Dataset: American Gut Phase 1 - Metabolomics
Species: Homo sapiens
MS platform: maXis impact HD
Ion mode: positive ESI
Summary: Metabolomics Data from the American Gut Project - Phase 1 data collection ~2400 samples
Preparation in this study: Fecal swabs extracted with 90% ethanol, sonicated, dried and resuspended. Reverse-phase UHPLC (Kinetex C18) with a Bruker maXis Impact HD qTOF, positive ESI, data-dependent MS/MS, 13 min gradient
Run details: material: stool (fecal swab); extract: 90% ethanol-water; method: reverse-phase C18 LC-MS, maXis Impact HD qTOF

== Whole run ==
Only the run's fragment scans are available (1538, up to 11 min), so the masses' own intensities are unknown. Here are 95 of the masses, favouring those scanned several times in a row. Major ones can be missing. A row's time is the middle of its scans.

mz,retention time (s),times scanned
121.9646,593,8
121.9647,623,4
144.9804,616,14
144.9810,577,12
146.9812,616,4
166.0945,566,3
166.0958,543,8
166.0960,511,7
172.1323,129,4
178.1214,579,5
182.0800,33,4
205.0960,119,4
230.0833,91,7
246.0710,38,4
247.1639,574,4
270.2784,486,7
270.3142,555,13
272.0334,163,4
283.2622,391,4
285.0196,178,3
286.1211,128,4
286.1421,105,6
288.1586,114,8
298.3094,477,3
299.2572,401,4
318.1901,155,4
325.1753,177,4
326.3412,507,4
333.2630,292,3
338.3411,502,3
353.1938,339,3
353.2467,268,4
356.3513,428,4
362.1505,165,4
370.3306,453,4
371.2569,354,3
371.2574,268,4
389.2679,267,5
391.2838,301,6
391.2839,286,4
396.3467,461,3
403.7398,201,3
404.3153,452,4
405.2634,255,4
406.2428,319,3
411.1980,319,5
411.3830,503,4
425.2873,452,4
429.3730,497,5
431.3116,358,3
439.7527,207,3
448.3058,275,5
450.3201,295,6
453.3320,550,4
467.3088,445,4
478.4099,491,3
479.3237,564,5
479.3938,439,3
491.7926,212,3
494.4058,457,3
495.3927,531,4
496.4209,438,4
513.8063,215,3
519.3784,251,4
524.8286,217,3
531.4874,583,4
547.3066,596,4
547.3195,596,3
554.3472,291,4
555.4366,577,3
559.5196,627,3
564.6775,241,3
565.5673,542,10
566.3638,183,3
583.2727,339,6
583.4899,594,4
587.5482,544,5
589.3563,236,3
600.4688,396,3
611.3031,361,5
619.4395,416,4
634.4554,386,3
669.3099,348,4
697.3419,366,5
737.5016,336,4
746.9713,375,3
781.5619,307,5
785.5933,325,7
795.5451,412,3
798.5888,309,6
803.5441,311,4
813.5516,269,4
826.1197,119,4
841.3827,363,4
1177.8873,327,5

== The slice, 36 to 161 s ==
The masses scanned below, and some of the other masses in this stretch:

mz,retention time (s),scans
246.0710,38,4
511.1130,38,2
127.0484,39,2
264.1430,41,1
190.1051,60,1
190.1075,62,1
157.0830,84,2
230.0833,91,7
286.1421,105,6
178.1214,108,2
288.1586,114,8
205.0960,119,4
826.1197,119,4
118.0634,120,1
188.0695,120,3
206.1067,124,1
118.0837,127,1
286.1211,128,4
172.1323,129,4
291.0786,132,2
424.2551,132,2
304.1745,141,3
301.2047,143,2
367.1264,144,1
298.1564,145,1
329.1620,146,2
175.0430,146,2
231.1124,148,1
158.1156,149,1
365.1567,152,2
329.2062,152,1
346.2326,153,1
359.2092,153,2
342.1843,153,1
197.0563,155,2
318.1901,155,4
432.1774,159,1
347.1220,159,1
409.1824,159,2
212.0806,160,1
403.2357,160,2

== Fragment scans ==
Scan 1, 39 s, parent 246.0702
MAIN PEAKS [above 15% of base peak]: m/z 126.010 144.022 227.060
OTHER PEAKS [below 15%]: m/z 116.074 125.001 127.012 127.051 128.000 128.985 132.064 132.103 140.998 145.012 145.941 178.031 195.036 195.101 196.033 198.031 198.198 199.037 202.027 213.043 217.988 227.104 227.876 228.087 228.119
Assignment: Likely iron adduct ion: FeC10H22OS+.

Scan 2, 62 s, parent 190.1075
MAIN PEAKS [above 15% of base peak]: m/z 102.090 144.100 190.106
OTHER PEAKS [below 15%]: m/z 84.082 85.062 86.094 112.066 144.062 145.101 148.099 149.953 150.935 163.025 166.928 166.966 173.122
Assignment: Ion formula C8H16NO4+; adduct and structure open. A better scan would help confirm this.
Fragment ions:
84.082 = C5H10N+
86.094 = C5H12N+
102.090 = C5H12NO+ (C3H4O3 lost)
144.100 = C7H14NO2+ (CH2O2 lost)
190.106 = C8H16NO4+ (precursor)

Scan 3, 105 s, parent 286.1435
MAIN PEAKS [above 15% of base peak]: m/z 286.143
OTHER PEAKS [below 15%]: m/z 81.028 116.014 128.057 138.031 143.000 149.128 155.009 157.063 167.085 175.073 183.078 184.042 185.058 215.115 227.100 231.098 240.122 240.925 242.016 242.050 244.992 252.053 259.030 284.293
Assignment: Tentative composition C17H20NO3+.

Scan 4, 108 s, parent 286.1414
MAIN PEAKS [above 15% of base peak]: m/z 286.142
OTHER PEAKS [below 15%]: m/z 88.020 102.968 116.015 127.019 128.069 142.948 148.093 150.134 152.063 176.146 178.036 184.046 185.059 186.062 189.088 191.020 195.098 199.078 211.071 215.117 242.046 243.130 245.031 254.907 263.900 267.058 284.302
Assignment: Tentative composition C17H20NO3+. A better scan would help confirm this.

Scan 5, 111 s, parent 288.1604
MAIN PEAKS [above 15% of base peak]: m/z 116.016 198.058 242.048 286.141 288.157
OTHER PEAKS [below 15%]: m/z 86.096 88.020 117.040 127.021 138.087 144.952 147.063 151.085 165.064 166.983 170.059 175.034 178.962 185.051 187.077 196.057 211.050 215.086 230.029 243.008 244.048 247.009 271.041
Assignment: Tentative composition C17H22NO3+. A better scan would help confirm this.

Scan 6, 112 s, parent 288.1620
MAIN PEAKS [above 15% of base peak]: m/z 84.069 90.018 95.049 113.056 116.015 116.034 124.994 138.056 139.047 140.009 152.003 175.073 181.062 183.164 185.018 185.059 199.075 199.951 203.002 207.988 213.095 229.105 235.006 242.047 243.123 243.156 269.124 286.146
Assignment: Tentative composition C17H22NO3+. A better scan would help confirm this.

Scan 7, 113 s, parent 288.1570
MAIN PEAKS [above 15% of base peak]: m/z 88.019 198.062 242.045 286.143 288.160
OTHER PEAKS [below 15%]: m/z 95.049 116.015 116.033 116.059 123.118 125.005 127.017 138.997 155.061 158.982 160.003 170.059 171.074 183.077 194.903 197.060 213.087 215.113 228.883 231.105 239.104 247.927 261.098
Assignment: Tentative composition C17H22NO3+. A better scan would help confirm this.

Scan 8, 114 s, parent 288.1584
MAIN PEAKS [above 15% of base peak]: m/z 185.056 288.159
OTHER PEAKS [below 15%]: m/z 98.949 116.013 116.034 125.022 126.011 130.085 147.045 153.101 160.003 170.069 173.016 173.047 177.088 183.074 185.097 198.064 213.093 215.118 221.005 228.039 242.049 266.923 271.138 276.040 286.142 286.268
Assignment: Tentative composition C17H22NO3+.

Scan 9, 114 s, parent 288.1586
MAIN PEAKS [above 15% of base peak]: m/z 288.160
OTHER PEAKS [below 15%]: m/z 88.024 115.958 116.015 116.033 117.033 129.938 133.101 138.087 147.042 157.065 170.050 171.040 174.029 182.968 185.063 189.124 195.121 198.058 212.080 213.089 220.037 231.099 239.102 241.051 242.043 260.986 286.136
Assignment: Tentative composition C17H22NO3+.

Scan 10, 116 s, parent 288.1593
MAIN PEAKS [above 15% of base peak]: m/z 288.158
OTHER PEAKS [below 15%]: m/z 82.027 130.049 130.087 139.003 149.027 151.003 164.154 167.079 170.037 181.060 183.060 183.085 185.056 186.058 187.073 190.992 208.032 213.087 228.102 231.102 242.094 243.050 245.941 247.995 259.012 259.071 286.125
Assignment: C17H22NO3+; most likely C17H21NO3 as [M+H]+. No structure assigned.

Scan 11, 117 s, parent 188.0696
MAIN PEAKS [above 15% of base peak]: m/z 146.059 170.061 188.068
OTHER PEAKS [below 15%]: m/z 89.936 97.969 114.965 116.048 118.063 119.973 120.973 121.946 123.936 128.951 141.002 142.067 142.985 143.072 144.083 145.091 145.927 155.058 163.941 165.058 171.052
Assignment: Ion formula C11H10NO2+; adduct and structure open.

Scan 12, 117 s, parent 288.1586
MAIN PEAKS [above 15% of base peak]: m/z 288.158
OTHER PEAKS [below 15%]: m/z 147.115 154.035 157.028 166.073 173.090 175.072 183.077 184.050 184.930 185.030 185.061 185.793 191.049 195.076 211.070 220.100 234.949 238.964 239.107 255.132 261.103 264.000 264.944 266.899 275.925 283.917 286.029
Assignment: Tentative composition C17H22NO3+.

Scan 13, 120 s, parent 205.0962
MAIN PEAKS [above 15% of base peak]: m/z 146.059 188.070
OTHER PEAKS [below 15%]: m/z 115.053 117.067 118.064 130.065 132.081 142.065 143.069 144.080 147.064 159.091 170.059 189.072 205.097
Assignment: Level 2: Tryptophan | C11H12N2O2 | [M+H]+ | NC(Cc1c[nH]c2ccccc12)C(=O)O Alternative with the same formula: O=C(O)CNCc1c[nH]c2ccccc12.
Fragment ions:
115.053 = C9H7+ (C2H6N2O2 lost)
118.064 = C8H8N+ (C3H5NO2 lost)
130.065 = C9H8N+ (C2H5NO2 lost)
132.081 = C9H10N+ (C2H3NO2 lost)
142.065 = C10H8N+ (CH5NO2 lost)
144.080 = C10H10N+ (CH3NO2 lost)
146.059 = C9H8NO+ (C2H5NO lost)
159.091 = C10H11N2+ (CH2O2 lost)
170.059 = C11H8NO+ (H2O + NH3 lost)
188.070 = C11H10NO2+ (NH3 lost)
205.097 = C11H13N2O2+ (precursor)

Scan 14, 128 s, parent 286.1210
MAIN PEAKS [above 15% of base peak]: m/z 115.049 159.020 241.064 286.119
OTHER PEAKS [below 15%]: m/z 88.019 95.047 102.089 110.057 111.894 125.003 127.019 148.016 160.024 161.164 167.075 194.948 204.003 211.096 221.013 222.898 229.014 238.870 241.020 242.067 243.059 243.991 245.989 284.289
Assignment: Tentative composition C12H20N3O3S+.
Fragment ions:
115.049 = C4H7N2O2+
159.020 = C5H7N2O2S+
241.064 = C10H13N2O3S+ (C2H7N lost)
286.119 = C12H20N3O3S+ (precursor)

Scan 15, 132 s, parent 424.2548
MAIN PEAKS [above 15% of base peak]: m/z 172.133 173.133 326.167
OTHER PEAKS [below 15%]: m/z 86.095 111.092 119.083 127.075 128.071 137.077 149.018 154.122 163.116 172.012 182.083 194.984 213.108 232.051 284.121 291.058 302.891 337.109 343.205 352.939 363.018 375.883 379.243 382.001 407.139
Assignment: Fragments with one fitting formula: 128.071 C6H10NO2+, 111.092 C6H11N2+, 86.095 C5H12N+.

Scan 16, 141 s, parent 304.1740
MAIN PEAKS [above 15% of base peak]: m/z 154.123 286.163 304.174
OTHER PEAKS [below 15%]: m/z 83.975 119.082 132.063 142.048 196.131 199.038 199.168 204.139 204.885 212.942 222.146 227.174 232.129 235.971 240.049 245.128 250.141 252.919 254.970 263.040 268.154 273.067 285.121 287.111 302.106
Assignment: Tentative composition C14H26NO6+.
Structure candidates for C14H25NO6 [M+H]+, most likely first:
CC(C)CC1CC(=O)N(CC2(O)OCC(O)C(O)C2O)C1: 0.37
not listed: 0.63
Fragment ions:
132.063 = C5H10NO3+
142.048 = C6H8NO3+
154.123 = C9H16NO+
196.131 = C11H18NO2+
199.168 = C12H23O2+
204.139 = C13H18NO+
222.146 = C13H20NO2+
250.141 = C14H20NO3+ (3 H2O lost)
268.154 = C14H22NO4+ (2 H2O lost)
286.163 = C14H24NO5+ (H2O lost)
304.174 = C14H26NO6+ (precursor)

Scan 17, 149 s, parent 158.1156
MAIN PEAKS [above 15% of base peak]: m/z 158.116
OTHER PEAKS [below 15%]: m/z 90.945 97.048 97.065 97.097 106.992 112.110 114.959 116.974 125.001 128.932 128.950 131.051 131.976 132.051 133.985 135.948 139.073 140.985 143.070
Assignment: Ion formula C8H16NO2+; adduct and structure open. A better scan would help confirm this.

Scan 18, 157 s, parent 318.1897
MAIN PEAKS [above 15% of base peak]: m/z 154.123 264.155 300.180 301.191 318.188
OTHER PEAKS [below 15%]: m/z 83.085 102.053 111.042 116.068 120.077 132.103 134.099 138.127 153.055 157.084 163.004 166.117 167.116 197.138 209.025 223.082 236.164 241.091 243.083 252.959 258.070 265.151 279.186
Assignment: A weak lead: CAR 8:1;O2, C15H27NO6, [M+H]+. A better scan would help confirm this.
Fragment ions:
83.085 = C6H11+
102.053 = C4H8NO2+
111.042 = C6H7O2+
138.127 = C9H16N+
153.055 = C8H9O3+
154.123 = C9H16NO+
157.084 = C8H13O3+
236.164 = C14H22NO2+
300.180 = C15H26NO5+ (H2O lost)
318.188 = C15H28NO6+ (precursor)

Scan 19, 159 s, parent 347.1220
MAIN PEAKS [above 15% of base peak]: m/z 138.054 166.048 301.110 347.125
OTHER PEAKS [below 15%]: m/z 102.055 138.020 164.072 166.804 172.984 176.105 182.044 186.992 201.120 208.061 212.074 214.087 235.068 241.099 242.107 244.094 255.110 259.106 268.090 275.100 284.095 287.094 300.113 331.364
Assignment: Tentative composition C17H19N2O6+. A better scan would help confirm this.
Fragment ions:
102.055 = C4H8NO2+
138.054 = C7H8NO2+
166.048 = C8H8NO3+
172.984 = C4HN2O6+
176.105 = C11H14NO+
182.044 = C8H8NO4+
208.061 = C10H10NO4+
235.068 = C11H11N2O4+
244.094 = C14H14NO3+
255.110 = C15H15N2O2+ (C2H4O4 lost)
259.106 = C14H15N2O3+ (C3H4O3 lost)
275.100 = C14H15N2O4+ (C3H4O2 lost)
347.125 = C17H19N2O6+ (precursor)

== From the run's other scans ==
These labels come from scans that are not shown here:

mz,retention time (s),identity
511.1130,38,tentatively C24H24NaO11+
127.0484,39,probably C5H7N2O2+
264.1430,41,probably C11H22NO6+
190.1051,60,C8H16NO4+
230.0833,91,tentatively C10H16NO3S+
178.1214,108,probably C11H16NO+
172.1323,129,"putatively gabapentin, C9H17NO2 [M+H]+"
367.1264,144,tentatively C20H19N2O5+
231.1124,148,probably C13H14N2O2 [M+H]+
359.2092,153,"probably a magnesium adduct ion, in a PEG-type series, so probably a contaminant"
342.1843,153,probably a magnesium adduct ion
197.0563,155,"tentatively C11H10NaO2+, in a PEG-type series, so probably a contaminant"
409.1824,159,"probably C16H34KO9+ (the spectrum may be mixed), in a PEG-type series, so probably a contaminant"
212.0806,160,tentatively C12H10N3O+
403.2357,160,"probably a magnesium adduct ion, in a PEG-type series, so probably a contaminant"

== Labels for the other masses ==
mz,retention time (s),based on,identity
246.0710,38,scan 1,probably an iron adduct ion
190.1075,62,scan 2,probably C8H16NO4+
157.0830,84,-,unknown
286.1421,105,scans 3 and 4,tentatively C17H20NO3+
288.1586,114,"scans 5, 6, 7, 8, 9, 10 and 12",probably C17H21NO3 [M+H]+
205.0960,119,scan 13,"putatively Tryptophan or an isomer, C11H12N2O2 [M+H]+"
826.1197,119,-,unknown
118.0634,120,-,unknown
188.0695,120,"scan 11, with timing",probably [M+H-NH3]+ of the molecule that gives 205.0960 (putatively Tryptophan or an isomer)
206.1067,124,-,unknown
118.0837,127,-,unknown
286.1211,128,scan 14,tentatively C12H20N3O3S+
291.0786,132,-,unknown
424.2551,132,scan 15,unknown
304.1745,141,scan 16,tentatively C14H26NO6+
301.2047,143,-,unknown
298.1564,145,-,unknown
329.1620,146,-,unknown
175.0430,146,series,"likely an ethoxylated polymer, in a series with steps of C2H4O"
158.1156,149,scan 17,probably C8H16NO2+
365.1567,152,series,"likely an ethoxylated polymer, in a series with steps of C2H4O"
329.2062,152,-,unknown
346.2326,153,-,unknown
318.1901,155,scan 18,"tentatively CAR 8:1;O2, C15H27NO6 [M+H]+"
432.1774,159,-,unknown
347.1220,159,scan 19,tentatively C17H19N2O6+

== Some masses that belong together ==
- At 119 s, 2 masses probably come from one molecule, putatively Tryptophan or an isomer (C11H12N2O2): 205.0960 [M+H]+ and 188.0695 [M+H-NH3]+.